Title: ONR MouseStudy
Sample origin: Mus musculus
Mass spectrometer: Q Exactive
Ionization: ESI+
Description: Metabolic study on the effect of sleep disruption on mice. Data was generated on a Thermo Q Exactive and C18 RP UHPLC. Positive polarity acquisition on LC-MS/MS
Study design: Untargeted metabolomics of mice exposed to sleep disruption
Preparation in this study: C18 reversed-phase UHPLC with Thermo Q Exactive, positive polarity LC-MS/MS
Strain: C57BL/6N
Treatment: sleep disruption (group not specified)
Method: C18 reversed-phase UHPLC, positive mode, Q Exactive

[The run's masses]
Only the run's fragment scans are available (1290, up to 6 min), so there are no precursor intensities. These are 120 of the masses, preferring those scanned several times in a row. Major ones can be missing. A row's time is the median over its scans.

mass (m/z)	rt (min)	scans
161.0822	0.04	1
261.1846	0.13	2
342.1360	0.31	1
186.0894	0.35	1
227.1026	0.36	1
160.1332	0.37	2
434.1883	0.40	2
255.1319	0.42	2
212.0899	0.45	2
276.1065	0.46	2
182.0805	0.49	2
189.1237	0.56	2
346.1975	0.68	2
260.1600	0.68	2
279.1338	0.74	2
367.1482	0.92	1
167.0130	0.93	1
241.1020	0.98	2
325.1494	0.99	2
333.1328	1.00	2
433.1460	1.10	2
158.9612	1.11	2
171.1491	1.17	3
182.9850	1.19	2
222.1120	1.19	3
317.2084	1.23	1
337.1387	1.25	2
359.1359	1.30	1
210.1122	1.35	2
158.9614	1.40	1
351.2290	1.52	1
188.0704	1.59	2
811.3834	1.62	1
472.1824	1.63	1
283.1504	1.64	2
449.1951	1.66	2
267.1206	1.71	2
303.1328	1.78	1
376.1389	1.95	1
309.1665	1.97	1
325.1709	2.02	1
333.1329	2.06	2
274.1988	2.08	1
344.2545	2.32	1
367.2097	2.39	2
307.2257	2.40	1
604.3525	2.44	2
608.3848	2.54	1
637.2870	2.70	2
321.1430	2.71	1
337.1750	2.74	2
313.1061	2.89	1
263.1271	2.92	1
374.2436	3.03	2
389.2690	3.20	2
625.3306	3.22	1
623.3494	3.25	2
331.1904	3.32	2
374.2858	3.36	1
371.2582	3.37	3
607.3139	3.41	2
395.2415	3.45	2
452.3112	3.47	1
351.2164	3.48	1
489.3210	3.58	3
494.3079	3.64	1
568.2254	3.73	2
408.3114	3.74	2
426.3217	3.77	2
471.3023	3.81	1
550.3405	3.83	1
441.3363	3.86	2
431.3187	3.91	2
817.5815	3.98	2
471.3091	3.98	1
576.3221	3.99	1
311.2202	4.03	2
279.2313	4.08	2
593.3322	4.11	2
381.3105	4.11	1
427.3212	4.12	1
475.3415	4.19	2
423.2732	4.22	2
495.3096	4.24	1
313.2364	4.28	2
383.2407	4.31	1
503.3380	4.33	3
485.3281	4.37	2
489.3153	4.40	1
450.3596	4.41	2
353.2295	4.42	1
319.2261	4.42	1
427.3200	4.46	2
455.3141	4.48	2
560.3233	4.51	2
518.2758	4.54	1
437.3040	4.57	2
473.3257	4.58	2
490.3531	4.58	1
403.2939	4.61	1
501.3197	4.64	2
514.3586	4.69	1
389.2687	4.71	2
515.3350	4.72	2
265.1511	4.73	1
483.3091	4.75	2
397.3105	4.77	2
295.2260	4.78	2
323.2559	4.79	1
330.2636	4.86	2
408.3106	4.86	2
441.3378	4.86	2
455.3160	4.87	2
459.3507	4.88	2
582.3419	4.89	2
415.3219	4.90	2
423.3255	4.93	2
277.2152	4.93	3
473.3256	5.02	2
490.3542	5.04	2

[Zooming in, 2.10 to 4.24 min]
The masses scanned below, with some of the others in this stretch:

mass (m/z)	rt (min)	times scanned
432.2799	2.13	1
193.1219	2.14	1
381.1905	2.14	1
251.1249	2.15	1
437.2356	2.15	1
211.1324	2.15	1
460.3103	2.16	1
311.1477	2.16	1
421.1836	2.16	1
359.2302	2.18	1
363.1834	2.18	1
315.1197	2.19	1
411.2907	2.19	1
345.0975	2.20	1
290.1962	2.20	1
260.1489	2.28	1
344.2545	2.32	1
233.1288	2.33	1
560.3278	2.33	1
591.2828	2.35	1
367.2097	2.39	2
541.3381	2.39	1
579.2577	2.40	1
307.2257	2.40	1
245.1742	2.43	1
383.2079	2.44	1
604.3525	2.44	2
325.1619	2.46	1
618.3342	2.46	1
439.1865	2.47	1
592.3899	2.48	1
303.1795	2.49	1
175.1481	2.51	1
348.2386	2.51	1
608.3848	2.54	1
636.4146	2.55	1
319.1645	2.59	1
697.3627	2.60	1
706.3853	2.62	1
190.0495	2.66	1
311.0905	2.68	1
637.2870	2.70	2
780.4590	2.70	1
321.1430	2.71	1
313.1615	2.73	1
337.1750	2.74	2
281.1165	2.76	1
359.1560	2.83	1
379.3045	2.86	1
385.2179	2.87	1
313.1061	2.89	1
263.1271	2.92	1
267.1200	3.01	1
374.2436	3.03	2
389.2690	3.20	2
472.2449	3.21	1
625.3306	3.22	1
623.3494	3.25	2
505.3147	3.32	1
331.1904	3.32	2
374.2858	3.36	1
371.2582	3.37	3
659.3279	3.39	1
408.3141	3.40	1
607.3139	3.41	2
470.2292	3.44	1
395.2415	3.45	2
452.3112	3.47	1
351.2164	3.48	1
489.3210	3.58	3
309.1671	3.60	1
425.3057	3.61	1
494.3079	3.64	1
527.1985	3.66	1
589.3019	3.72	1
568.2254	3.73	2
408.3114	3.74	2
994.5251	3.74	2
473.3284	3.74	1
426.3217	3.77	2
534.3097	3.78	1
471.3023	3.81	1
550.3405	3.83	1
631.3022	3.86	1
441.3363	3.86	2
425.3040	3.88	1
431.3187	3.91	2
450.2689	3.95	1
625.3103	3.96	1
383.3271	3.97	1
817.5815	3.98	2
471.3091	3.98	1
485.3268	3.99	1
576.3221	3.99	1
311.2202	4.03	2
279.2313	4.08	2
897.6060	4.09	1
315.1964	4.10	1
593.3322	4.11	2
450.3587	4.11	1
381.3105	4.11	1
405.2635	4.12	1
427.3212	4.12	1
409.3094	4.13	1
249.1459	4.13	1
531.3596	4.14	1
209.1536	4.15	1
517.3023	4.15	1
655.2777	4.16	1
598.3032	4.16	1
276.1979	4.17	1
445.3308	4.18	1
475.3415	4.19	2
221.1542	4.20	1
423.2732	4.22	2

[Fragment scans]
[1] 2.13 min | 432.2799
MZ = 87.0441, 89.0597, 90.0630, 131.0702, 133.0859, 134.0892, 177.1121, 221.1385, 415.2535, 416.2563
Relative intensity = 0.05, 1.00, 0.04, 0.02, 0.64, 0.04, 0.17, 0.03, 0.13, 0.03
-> Likely Nonaethylene glycol, OCCOCCOCCOCCOCCOCCOCCOCCOCCO (C18H38O10, [M+NH4]+). Class: Organooxygen compounds.
Peak formulas, by exact mass: m/z 87.0441 C4H7O2+; m/z 89.0597 C4H9O2+ (*CCOCCO); m/z 133.0859 C6H13O3+ (*CCOCCOCCO); m/z 177.1121 C8H17O4+ (*CCOCCOCCOCCO); m/z 415.2535 C18H39O10+ (NH3 lost)
Possible structures for C18H38O10 [M+NH4]+ (probability): Nonaethylene glycol, OCCOCCOCCOCCOCCOCCOCCOCCOCCO (88%); other (12%)

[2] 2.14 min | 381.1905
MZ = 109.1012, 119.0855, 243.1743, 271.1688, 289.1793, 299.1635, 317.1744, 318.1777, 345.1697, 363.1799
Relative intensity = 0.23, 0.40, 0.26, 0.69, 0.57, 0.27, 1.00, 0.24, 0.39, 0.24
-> Formula only (level 4): ion C20H29O7+; adduct uncertain.
Peak formulas, by exact mass: m/z 109.1012 C8H13+; m/z 119.0855 C9H11+; m/z 243.1743 C17H23O+ (C3H6O6 lost); m/z 271.1688 C18H23O2+ (C2H6O5 lost); m/z 289.1793 C18H25O3+ (C2H4O4 lost); m/z 299.1635 C19H23O3+; m/z 317.1744 C19H25O4+ (CH2O2 + H2O lost); m/z 345.1697 C20H25O5+ (2 H2O lost); m/z 363.1799 C20H27O6+ (H2O lost)

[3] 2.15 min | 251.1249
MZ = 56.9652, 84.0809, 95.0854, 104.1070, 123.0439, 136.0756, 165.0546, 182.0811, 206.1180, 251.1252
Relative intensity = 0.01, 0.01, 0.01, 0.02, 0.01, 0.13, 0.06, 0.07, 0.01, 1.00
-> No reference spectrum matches. No confident formula. Low-mass fragments fit 104.1070 C5H14NO+, 95.0854 C7H11+, 84.0809 C5H10N+.

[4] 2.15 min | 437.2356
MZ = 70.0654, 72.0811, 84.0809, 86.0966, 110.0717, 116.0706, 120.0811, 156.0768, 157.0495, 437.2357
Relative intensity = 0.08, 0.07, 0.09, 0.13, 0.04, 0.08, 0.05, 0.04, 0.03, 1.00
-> Comes out with scan 1, and together they fit one molecule, C18H38O10, as [M+NH4]+ there and [M+Na]+ here. From this scan alone: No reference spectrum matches. Formula candidates: C16H33N6O8+, score 0.14. Low-mass fragments fit 156.0768 C6H10N3O2+, 120.0811 C8H10N+, 116.0706 C5H10NO2+, 86.0966 C5H12N+, 84.0809 C5H10N+, 72.0811 C4H10N+, 70.0654 C4H8N+.

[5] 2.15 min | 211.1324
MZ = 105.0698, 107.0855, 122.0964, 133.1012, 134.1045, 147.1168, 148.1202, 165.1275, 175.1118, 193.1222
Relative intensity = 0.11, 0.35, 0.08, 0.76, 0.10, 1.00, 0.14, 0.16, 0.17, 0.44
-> A weak lead: FA 12:3;O, C12H18O3, [M+H]+.
Peak formulas, by exact mass: m/z 105.0698 C8H9+ (C4H10O3 lost); m/z 107.0855 C8H11+ (C4H8O3 lost); m/z 133.1012 C10H13+ (C2H6O3 lost); m/z 147.1168 C11H15+ (CH2O2 + H2O lost); m/z 165.1275 C11H17O+ (CH2O2 lost); m/z 175.1118 C12H15O+ (2 H2O lost); m/z 193.1222 C12H17O2+ (H2O lost)

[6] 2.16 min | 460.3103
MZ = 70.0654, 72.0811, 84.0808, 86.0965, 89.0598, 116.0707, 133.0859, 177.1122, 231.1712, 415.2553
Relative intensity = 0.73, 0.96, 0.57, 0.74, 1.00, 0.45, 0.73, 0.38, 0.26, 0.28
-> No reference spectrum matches. No confident formula. Low-mass fragments fit 133.0859 C6H13O3+, 116.0707 C5H10NO2+, 89.0598 C4H9O2+, 86.0965 C5H12N+, 84.0808 C5H10N+, 72.0811 C4H10N+, 70.0654 C4H8N+.

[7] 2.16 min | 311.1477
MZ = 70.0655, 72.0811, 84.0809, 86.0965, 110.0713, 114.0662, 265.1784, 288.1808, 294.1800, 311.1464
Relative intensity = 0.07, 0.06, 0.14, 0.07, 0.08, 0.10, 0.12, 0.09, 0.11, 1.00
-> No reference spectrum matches. No confident formula. Low-mass fragments fit 114.0662 C4H8N3O+, 110.0713 C5H8N3+, 86.0965 C5H12N+, 84.0809 C5H10N+, 72.0811 C4H10N+, 70.0655 C4H8N+.

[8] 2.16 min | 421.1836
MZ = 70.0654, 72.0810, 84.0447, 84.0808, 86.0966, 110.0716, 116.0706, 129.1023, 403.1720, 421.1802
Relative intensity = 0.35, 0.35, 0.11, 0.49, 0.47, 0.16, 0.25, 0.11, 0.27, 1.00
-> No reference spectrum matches. Formula candidates: C18H25N6O6+, score 0.32. Mass differences fit H2O to 403.1720. Low-mass fragments fit 129.1023 C6H13N2O+, 116.0706 C5H10NO2+, 86.0966 C5H12N+, 84.0808 C5H10N+, 84.0447 C4H6NO+, 72.0810 C4H10N+, 70.0654 C4H8N+.

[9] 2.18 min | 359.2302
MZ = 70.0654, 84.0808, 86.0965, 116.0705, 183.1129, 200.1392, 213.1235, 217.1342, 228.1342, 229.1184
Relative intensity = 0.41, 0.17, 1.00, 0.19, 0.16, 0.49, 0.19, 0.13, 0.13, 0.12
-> [M+H]+ of C16H30N4O5; a weak lead is Asn-Leu-Ile, CCC(C)C(NC(=O)C(CC(C)C)NC(=O)C(N)CC(N)=O)C(=O)O or something close to it. Class: Polypeptides.
Peak formulas, by exact mass: m/z 70.0654 C4H8N+; m/z 84.0808 C5H10N+; m/z 86.0965 C5H12N+; m/z 116.0705 C5H10NO2+; m/z 183.1129 C9H15N2O2+ (C7H16N2O3 lost); m/z 200.1392 C9H18N3O2+ (C7H13NO3 lost); m/z 213.1235 C10H17N2O3+ (C6H14N2O2 lost); m/z 217.1342 C13H17N2O+; m/z 228.1342 C10H18N3O3+ (C6H13NO2 lost); m/z 229.1184 C10H17N2O4+ (C6H14N2O lost)

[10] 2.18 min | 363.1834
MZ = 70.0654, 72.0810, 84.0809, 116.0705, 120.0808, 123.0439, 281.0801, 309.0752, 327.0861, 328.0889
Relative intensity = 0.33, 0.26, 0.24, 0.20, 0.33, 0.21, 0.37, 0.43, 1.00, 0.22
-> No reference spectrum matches. No confident formula. Low-mass fragments fit 120.0808 C8H10N+, 116.0705 C5H10NO2+, 84.0809 C5H10N+, 72.0810 C4H10N+, 70.0654 C4H8N+.

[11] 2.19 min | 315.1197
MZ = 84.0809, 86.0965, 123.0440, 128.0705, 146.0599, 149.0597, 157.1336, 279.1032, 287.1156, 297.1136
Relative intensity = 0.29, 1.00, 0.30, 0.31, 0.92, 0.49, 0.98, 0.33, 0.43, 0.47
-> Probably not a sample metabolite as such: calcium adduct ion, CaC12H23N2O5+.

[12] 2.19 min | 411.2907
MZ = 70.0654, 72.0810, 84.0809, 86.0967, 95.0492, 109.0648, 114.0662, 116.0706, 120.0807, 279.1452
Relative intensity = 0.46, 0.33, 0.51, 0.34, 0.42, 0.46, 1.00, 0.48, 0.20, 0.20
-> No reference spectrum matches. No confident formula. Low-mass fragments fit 120.0807 C8H10N+, 116.0706 C5H10NO2+, 114.0662 C4H8N3O+, 109.0648 C7H9O+, 95.0492 C6H7O+, 86.0967 C5H12N+, 84.0809 C5H10N+, 72.0810 C4H10N+, 70.0654 C4H8N+.

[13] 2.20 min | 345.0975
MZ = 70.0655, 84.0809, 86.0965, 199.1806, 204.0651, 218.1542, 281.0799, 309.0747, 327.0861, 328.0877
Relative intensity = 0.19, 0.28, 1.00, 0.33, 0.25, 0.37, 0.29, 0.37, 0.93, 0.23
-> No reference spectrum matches. No confident formula. Mass differences fit H2O to 327.0861. Low-mass fragments fit 86.0965 C5H12N+, 84.0809 C5H10N+, 70.0655 C4H8N+.

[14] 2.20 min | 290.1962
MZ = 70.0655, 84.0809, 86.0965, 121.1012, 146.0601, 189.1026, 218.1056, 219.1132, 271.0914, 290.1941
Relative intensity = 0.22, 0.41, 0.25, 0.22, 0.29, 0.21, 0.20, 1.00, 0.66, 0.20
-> Tentative composition C14H28NO5+. Another ion of the same compound would help confirm this.
Peak formulas, by exact mass: m/z 70.0655 C4H8N+; m/z 84.0809 C5H10N+; m/z 86.0965 C5H12N+; m/z 121.1012 C9H13+; m/z 146.0601 C9H8NO+; m/z 290.1941 precursor

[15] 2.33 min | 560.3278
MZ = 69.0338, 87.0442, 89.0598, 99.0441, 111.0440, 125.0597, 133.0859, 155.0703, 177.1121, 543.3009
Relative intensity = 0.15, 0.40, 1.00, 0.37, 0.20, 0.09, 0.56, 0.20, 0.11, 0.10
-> Ion C24H50NO13+, likely [M+NH4]+ of C24H46O13; structure open.
Peak formulas, by exact mass: m/z 69.0338 C4H5O+; m/z 87.0442 C4H7O2+; m/z 89.0598 C4H9O2+; m/z 99.0441 C5H7O2+; m/z 111.0440 C6H7O2+; m/z 125.0597 C7H9O2+; m/z 133.0859 C6H13O3+; m/z 155.0703 C8H11O3+; m/z 177.1121 C8H17O4+; m/z 543.3009 C24H47O13+ (NH3 lost)

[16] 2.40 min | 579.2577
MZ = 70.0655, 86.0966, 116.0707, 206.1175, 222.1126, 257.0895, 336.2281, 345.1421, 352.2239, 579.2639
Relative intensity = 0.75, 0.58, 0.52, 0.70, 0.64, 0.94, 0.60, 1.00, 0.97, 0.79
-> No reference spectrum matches. No confident formula. Low-mass fragments fit 116.0707 C5H10NO2+, 86.0966 C5H12N+, 70.0655 C4H8N+.

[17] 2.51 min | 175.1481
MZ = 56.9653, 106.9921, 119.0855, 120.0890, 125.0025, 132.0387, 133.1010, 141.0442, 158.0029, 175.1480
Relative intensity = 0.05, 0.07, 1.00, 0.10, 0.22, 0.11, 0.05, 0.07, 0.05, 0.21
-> Tentative composition C13H19+.
Peak formulas, by exact mass: m/z 119.0855 C9H11+ (C4H8 lost); m/z 133.1010 C10H13+ (C3H6 lost); m/z 175.1480 precursor

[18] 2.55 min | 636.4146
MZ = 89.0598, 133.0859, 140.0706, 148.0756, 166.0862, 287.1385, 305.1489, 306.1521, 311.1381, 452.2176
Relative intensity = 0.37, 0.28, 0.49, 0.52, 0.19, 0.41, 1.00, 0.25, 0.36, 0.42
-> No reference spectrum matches. No confident formula. Low-mass fragments fit 140.0706 C7H10NO2+, 133.0859 C6H13O3+, 89.0598 C4H9O2+.

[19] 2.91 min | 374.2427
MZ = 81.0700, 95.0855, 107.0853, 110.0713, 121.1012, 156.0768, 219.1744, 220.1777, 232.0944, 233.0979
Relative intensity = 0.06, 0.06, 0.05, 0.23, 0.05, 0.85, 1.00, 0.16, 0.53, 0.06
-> Ion C21H32N3O3+, likely [M+H]+ of C21H31N3O3; structure open. Class: Carboxylic acids and derivatives. This scan alone may not settle the call.
Peak formulas, by exact mass: m/z 81.0700 C6H9+; m/z 95.0855 C7H11+; m/z 107.0853 C8H11+; m/z 110.0713 C5H8N3+; m/z 121.1012 C9H13+; m/z 156.0768 C6H10N3O2+; m/z 219.1744 C15H23O+ (C6H9N3O2 lost)
Possible structures for C21H31N3O3 [M+H]+ (probability): CC(C)(C)c1cc(CNC(Cc2cnc[nH]2)C(=O)O)cc(C(C)(C)C)c1O (in silico) (16%); other (84%)

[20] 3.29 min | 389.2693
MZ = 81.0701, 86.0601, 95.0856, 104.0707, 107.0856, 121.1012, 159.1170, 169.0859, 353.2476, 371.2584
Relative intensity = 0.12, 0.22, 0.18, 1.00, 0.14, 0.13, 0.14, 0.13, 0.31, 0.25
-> Tentative composition C24H37O4+.
Peak formulas, by exact mass: m/z 81.0701 C6H9+; m/z 95.0856 C7H11+; m/z 107.0856 C8H11+; m/z 121.1012 C9H13+; m/z 159.1170 C12H15+; m/z 169.0859 C9H13O3+; m/z 353.2476 C24H33O2+ (2 H2O lost); m/z 371.2584 C24H35O3+ (H2O lost)

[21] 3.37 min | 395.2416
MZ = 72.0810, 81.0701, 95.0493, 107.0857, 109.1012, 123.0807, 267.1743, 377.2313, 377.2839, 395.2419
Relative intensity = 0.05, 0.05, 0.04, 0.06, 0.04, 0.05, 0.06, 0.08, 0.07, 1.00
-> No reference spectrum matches. No confident formula. Mass differences fit H2O to 377.2313. Low-mass fragments fit 123.0807 C8H11O+, 109.1012 C8H13+, 107.0857 C8H11+, 95.0493 C6H7O+, 81.0701 C6H9+, 72.0810 C4H10N+.

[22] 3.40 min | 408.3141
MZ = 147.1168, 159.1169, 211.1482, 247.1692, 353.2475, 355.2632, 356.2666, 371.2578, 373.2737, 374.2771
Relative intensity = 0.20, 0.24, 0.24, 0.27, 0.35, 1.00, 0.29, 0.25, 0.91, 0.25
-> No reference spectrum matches. No confident formula. Low-mass fragments fit 159.1169 C12H15+, 147.1168 C11H15+.

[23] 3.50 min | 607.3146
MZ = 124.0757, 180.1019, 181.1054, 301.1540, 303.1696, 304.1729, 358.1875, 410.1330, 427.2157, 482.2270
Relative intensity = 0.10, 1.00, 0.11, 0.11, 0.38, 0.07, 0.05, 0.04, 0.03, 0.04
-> Ion C33H43N4O7+, likely [M+H]+ of C33H42N4O7; structure open. Class: Tetrapyrroles and derivatives.
Peak formulas, by exact mass: m/z 124.0757 C7H10NO+; m/z 180.1019 C10H14NO2+; m/z 301.1540 C17H21N2O3+; m/z 303.1696 C17H23N2O3+; m/z 358.1875 C17H28NO7+

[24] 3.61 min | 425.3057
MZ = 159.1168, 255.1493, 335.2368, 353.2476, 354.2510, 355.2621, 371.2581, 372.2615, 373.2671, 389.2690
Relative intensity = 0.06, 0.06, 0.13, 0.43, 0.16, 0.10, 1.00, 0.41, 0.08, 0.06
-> Tentative composition C28H41O3+. This scan alone may not settle the call.
Peak formulas, by exact mass: m/z 159.1168 C12H15+; m/z 335.2368 C24H31O+ (C4H10O2 lost); m/z 353.2476 C24H33O2+ (C4H8O lost); m/z 355.2621 C24H35O2+ (C4H6O lost); m/z 371.2581 C24H35O3+ (C4H6 lost)

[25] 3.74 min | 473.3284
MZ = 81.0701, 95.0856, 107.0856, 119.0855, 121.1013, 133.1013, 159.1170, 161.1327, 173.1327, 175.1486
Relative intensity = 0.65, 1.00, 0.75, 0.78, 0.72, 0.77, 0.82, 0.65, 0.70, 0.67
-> Ion formula C29H45O5+; adduct and structure open. This scan alone may not settle the call.
Peak formulas, by exact mass: m/z 81.0701 C6H9+; m/z 95.0856 C7H11+; m/z 107.0856 C8H11+; m/z 119.0855 C9H11+; m/z 121.1013 C9H13+; m/z 133.1013 C10H13+; m/z 159.1170 C12H15+; m/z 161.1327 C12H17+; m/z 173.1327 C13H17+; m/z 175.1486 C13H19+

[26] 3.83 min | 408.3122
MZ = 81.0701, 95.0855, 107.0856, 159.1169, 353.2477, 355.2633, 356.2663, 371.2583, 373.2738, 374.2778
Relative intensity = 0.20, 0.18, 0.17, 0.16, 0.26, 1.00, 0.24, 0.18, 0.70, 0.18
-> Ion C24H42NO4+, likely [M+NH4]+ of C24H38O4; structure open. Class: Steroids and steroid derivatives.
Peak formulas, by exact mass: m/z 81.0701 C6H9+; m/z 95.0855 C7H11+; m/z 107.0856 C8H11+; m/z 159.1169 C12H15+; m/z 355.2633 C24H35O2+ (2 H2O + NH3 lost); m/z 373.2738 C24H37O3+ (H2O + NH3 lost)
Possible structures for C24H38O4 [M+NH4]+ (probability): Apocholic acid, CC(CCC(=O)O)C1CCC2=C3CCC4CC(O)CCC4(C)C3CC(O)C21C (27%); 7alpha-hydroxy-3-oxo-5beta-cholan-24-oate, CC(CCC(=O)O)C1CCC2C3C(O)CC4CC(=O)CCC4(C)C3CCC12C (16%); other (57%)

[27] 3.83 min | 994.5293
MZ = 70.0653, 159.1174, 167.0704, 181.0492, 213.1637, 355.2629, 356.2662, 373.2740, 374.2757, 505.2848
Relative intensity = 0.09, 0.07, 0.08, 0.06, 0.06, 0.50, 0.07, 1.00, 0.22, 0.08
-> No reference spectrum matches. No confident formula. Low-mass fragments fit 159.1174 C12H15+, 70.0653 C4H8N+.

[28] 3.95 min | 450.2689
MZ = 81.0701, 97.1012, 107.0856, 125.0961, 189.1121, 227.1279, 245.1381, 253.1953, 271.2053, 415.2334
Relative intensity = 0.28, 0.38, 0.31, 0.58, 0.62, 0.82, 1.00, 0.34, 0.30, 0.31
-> Tentative composition C21H40NO9+.
Peak formulas, by exact mass: m/z 81.0701 C6H9+; m/z 97.1012 C7H13+; m/z 107.0856 C8H11+; m/z 125.0961 C8H13O+; m/z 189.1121 C9H17O4+; m/z 227.1279 C12H19O4+; m/z 245.1381 C12H21O5+; m/z 253.1953 C19H25+; m/z 271.2053 C19H27O+; m/z 415.2334 C21H35O8+ (H2O + NH3 lost)

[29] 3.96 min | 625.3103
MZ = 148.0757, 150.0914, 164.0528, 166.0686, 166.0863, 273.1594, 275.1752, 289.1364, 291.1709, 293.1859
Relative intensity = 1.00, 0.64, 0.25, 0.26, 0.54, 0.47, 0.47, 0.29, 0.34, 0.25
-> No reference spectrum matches. No confident formula. Low-mass fragments fit 150.0914 C9H12NO+.

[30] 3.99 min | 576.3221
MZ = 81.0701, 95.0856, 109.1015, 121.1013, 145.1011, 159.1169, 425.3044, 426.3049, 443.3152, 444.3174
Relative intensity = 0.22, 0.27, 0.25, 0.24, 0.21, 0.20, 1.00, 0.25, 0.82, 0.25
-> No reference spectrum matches. No confident formula. Low-mass fragments fit 159.1169 C12H15+, 145.1011 C11H13+, 121.1013 C9H13+, 109.1015 C8H13+, 95.0856 C7H11+, 81.0701 C6H9+.

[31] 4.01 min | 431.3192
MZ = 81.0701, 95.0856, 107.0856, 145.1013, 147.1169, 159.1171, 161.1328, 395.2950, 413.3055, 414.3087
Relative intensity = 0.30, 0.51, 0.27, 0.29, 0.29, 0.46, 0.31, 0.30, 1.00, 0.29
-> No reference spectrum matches. No confident formula. Low-mass fragments fit 161.1328 C12H17+, 159.1171 C12H15+, 147.1169 C11H15+, 145.1013 C11H13+, 107.0856 C8H11+, 95.0856 C7H11+, 81.0701 C6H9+.

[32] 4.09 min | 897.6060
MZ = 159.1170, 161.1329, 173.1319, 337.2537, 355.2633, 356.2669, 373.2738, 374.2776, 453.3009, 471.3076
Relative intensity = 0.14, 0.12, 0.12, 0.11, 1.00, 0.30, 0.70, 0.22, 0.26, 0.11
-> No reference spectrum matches. No confident formula. Low-mass fragments fit 173.1319 C13H17+, 161.1329 C12H17+, 159.1170 C12H15+.

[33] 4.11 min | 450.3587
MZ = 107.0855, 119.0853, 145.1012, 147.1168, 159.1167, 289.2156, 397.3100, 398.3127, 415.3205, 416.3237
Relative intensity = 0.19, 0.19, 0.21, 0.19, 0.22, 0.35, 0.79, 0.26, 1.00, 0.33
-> Ion C27H48NO4+, likely [M+NH4]+ of C27H44O4; structure open. Class: Steroids and steroid derivatives.
Peak formulas, by exact mass: m/z 107.0855 C8H11+; m/z 119.0853 C9H11+; m/z 145.1012 C11H13+; m/z 147.1168 C11H15+; m/z 159.1167 C12H15+; m/z 289.2156 C19H29O2+ (C8H19NO2 lost); m/z 397.3100 C27H41O2+ (2 H2O + NH3 lost); m/z 415.3205 C27H43O3+ (H2O + NH3 lost)
Possible structures for C27H44O4 [M+NH4]+ (probability): 3beta,7alpha-Dihydroxy-5-cholestenoate, CC(CCCC(C)C1CCC2C3C(O)C=C4CC(O)CCC4(C)C3CCC12C)C(=O)O (17%); CC(CCCC(C)C1CCC2C3=CCC4CC(O)CCC4(C)C3CC(O)C21C)C(=O)O (in silico) (3%); other (80%)

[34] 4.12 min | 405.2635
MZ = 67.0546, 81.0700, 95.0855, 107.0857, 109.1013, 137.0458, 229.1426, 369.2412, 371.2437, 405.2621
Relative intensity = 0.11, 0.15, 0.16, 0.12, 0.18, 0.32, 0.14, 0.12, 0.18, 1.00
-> Tentative composition C24H37O5+.
Peak formulas, by exact mass: m/z 67.0546 C5H7+; m/z 81.0700 C6H9+; m/z 95.0855 C7H11+; m/z 107.0857 C8H11+; m/z 109.1013 C8H13+; m/z 229.1426 C12H21O4+ (C12H16O lost); m/z 369.2412 C24H33O3+ (2 H2O lost); m/z 405.2621 precursor
Possible structures for C24H36O5 [M+H]+ (probability): 3a-7,12-diketo-cholanic-acid, CC(CCC(=O)O)C1CCC2C3C(=O)CC4CC(O)CCC4(C)C3CC(=O)C12C (14%); 3alpha-Hydroxy-1,7-dioxo-5beta-cholan-24-oic Acid, CC(CCC(=O)O)C1CCC2C3C(=O)CC4CC(O)CC(=O)C4(C)C3CCC12C (5%); CC1(O)CCC2(C)C(CCC3C2CCC2(C)C(C4=CC(=O)OC4)C(O)CC32O)C1 (5%); other (76%)

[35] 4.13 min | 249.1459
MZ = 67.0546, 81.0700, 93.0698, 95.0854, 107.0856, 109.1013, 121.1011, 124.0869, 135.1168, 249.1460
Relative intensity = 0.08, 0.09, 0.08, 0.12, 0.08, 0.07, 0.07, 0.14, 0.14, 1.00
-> Ion C13H22NaO3+, likely [M+Na]+ of C13H22O3; structure open. Another ion of the same compound would help confirm this.
Peak formulas, by exact mass: m/z 67.0546 C5H7+ (C8H15NaO3 lost); m/z 81.0700 C6H9+ (C7H13NaO3 lost); m/z 93.0698 C7H9+ (C6H13NaO3 lost); m/z 95.0854 C7H11+ (C6H11NaO3 lost); m/z 107.0856 C8H11+ (C5H11NaO3 lost); m/z 109.1013 C8H13+ (C5H9NaO3 lost); m/z 121.1011 C9H13+ (C4H9NaO3 lost); m/z 135.1168 C10H15+ (C3H7NaO3 lost); m/z 249.1460 precursor

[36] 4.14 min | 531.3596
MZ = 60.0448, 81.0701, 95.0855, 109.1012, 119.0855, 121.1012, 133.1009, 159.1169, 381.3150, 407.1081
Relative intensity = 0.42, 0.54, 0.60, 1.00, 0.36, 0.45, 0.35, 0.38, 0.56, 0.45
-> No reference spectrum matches. No confident formula. Low-mass fragments fit 159.1169 C12H15+, 133.1009 C10H13+, 121.1012 C9H13+, 119.0855 C9H11+, 109.1012 C8H13+, 95.0855 C7H11+, 81.0701 C6H9+, 60.0448 C2H6NO+.

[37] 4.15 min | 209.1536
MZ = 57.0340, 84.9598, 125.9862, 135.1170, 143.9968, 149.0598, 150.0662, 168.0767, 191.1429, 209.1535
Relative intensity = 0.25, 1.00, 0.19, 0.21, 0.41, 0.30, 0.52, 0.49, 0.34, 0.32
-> Ion C13H21O2+, likely [M+H]+ of C13H20O2; structure open.

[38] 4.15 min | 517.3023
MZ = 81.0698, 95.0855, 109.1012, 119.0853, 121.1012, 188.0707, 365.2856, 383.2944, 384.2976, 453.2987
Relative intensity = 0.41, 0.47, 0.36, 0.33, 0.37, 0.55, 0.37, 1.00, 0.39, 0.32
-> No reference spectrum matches. Formula candidates: C27H41N4O6+, score 0.11. Low-mass fragments fit 121.1012 C9H13+, 119.0853 C9H11+, 109.1012 C8H13+, 95.0855 C7H11+, 81.0698 C6H9+.

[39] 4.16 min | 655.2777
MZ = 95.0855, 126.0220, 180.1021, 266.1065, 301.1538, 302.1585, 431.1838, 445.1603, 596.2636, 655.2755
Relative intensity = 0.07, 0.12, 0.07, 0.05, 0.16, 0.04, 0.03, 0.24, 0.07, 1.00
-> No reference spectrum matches. No confident formula. Low-mass fragments fit 95.0855 C7H11+.

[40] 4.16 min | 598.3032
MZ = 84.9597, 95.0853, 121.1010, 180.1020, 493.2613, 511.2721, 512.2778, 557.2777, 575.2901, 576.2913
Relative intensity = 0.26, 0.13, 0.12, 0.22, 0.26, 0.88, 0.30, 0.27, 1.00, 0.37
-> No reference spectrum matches. No confident formula. Low-mass fragments fit 121.1010 C9H13+, 95.0853 C7H11+.

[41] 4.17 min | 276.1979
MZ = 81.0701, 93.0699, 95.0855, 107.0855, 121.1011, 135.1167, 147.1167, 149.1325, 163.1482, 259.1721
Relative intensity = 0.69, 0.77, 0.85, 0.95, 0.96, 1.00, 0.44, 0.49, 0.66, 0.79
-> Tentative composition C14H30NO2S+.
Peak formulas, by exact mass: m/z 81.0701 C6H9+; m/z 93.0699 C7H9+; m/z 95.0855 C7H11+; m/z 107.0855 C8H11+; m/z 121.1011 C9H13+; m/z 135.1167 C10H15+; m/z 147.1167 C11H15+; m/z 149.1325 C11H17+; m/z 163.1482 C12H19+; m/z 259.1721 C14H27O2S+ (NH3 lost)

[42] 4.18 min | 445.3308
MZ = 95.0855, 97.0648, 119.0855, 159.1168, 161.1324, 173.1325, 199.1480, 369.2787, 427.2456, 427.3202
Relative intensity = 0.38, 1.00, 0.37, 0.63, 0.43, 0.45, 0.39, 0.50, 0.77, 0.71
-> Ion C28H45O4+, likely [M+H]+ of C28H44O4; structure open.
Peak formulas, by exact mass: m/z 95.0855 C7H11+; m/z 97.0648 C6H9O+; m/z 119.0855 C9H11+; m/z 159.1168 C12H15+; m/z 161.1324 C12H17+; m/z 173.1325 C13H17+; m/z 199.1480 C15H19+; m/z 369.2787 C25H37O2+ (C3H8O2 lost); m/z 427.3202 C28H43O3+ (H2O lost)

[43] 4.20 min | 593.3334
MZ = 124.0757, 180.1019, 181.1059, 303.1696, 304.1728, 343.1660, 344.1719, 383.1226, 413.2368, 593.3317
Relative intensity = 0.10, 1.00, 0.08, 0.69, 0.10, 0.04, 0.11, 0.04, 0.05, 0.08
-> [M+H]+ of C33H44N4O6; best candidate, uncertain: Urobilinogen, CCC1=C(C)C(Cc2[nH]c(Cc3[nH]c(CC4NC(=O)C(C)=C4CC)c(C)c3CCC(=O)O)c(CCC(=O)O)c2C)NC1=O. Class: Tetrapyrroles and derivatives.
Peak formulas, by exact mass: m/z 124.0757 C7H10NO+; m/z 180.1019 C10H14NO2+; m/z 303.1696 C17H23N2O3+; m/z 343.1660 C19H23N2O4+; m/z 344.1719 C19H24N2O4+•; m/z 383.1226 C20H19N2O6+; m/z 593.3317 precursor
Possible structures for C33H44N4O6 [M+H]+ (probability): Urobilinogen, CCC1=C(C)C(Cc2[nH]c(Cc3[nH]c(CC4NC(=O)C(C)=C4CC)c(C)c3CCC(=O)O)c(CCC(=O)O)c2C)NC1=O (62%); CCC1=C(C)C(Cc2[nH]c(Cc3[nH]c(CC4NC(=O)C(CC)=C4C)c(C)c3CCC(=O)O)c(CCC(=O)O)c2C)NC1=O (6%); other (32%)

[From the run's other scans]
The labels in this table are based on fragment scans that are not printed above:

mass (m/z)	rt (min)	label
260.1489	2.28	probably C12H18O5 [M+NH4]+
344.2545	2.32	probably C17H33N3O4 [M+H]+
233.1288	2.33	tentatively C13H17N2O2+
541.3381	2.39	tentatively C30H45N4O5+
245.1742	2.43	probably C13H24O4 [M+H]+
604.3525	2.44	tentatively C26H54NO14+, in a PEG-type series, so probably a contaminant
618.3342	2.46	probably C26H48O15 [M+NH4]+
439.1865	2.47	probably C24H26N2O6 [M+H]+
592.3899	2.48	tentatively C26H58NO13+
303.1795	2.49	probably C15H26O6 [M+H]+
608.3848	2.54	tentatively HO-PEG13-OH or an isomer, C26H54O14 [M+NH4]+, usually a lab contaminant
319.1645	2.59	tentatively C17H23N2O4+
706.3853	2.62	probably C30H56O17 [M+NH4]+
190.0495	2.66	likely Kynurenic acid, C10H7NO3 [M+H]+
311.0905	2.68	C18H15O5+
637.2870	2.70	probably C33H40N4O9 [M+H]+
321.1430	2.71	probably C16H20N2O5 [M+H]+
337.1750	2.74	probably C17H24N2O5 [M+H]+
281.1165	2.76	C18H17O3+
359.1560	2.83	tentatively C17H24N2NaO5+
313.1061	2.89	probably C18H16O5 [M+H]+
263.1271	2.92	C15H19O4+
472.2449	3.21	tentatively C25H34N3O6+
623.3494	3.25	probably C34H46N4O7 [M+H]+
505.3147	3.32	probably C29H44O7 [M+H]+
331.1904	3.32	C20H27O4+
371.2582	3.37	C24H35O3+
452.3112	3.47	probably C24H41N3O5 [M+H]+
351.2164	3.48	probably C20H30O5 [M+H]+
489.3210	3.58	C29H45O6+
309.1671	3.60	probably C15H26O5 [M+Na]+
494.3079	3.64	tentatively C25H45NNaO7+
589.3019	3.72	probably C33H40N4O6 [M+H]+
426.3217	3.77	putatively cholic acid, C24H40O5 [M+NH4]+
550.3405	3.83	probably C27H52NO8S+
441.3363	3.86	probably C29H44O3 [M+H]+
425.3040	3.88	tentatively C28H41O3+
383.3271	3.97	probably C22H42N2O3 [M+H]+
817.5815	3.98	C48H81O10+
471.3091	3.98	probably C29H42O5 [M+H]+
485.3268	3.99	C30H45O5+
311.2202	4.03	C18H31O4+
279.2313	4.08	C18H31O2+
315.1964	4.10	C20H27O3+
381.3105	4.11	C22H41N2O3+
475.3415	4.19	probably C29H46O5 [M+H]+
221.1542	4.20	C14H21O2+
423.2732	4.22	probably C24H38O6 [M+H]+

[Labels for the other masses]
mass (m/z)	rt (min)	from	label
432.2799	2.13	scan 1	likely Nonaethylene glycol, C18H38O10 [M+NH4]+, usually a lab contaminant
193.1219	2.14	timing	probably [M+H-H2O]+ of the molecule that gives 211.1324 (tentatively FA 12:3;O)
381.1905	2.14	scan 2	C20H29O7+
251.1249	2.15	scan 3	unknown
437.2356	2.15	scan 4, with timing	probably [M+Na]+ of the molecule that gives 432.2799 (likely Nonaethylene glycol), usually a lab contaminant
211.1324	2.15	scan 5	tentatively FA 12:3;O, C12H18O3 [M+H]+
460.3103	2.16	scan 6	unknown
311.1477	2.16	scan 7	unknown
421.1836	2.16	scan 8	unknown
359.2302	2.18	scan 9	tentatively Asn-Leu-Ile or an isomer, C16H30N4O5 [M+H]+
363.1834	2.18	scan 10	unknown
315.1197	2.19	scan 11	probably a calcium adduct ion
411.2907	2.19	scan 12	unknown
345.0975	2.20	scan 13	unknown
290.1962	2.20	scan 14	tentatively C14H28NO5+
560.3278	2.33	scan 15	probably C24H46O13 [M+NH4]+, in a PEG-type series, so probably a contaminant
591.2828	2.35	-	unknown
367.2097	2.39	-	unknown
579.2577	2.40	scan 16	unknown
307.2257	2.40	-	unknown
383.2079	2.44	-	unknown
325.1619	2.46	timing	probably [M+Na]+ of the molecule that gives 303.1795 (C15H26O6)
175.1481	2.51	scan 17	tentatively C13H19+
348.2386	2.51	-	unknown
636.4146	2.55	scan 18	unknown
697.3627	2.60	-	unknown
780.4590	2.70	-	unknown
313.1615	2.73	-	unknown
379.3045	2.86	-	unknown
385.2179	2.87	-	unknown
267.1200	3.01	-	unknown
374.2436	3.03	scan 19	probably C21H31N3O3 [M+H]+
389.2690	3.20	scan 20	tentatively C24H37O4+
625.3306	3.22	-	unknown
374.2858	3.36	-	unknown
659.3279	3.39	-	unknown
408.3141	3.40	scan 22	unknown
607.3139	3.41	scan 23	probably C33H42N4O7 [M+H]+
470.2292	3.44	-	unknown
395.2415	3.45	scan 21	unknown
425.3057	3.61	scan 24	tentatively C28H41O3+
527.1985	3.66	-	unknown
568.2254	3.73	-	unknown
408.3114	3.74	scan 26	probably C24H38O4 [M+NH4]+
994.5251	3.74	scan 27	unknown
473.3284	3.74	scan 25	probably C29H45O5+
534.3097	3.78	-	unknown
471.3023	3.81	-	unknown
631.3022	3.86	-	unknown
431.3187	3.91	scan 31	unknown
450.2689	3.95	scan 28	tentatively C21H40NO9+
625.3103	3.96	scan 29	unknown
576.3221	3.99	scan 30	unknown
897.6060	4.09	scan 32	unknown
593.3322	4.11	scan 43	tentatively Urobilinogen, C33H44N4O6 [M+H]+
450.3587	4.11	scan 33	probably C27H44O4 [M+NH4]+
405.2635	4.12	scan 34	tentatively C24H37O5+
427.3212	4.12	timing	probably [M+H-H2O]+ of the molecule that gives 445.3308 (C28H44O4)
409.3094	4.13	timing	probably [M+H-2H2O]+ of the molecule that gives 445.3308 (C28H44O4)
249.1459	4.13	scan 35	probably C13H22O3 [M+Na]+
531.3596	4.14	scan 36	unknown
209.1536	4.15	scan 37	probably C13H20O2 [M+H]+
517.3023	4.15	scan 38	unknown
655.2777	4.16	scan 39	unknown
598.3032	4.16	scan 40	unknown
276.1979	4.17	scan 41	tentatively C14H30NO2S+
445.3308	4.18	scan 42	probably C28H44O4 [M+H]+

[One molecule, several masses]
- At 2.13 min, 2 masses probably come from one molecule, likely Nonaethylene glycol (C18H38O10), usually a lab contaminant: 432.2799 [M+NH4]+ and 437.2356 [M+Na]+.
- At 2.15 min, 2 masses probably come from one molecule, tentatively FA 12:3;O (C12H18O3): 211.1324 [M+H]+ and 193.1219 [M+H-H2O]+.
- At 2.49 min, 2 masses probably come from one molecule, C15H26O6: 303.1795 [M+H]+ and 325.1619 [M+Na]+.
- At 4.18 min, 3 masses probably come from one molecule, C28H44O4: 445.3308 [M+H]+, 427.3212 [M+H-H2O]+ and 409.3094 [M+H-2H2O]+.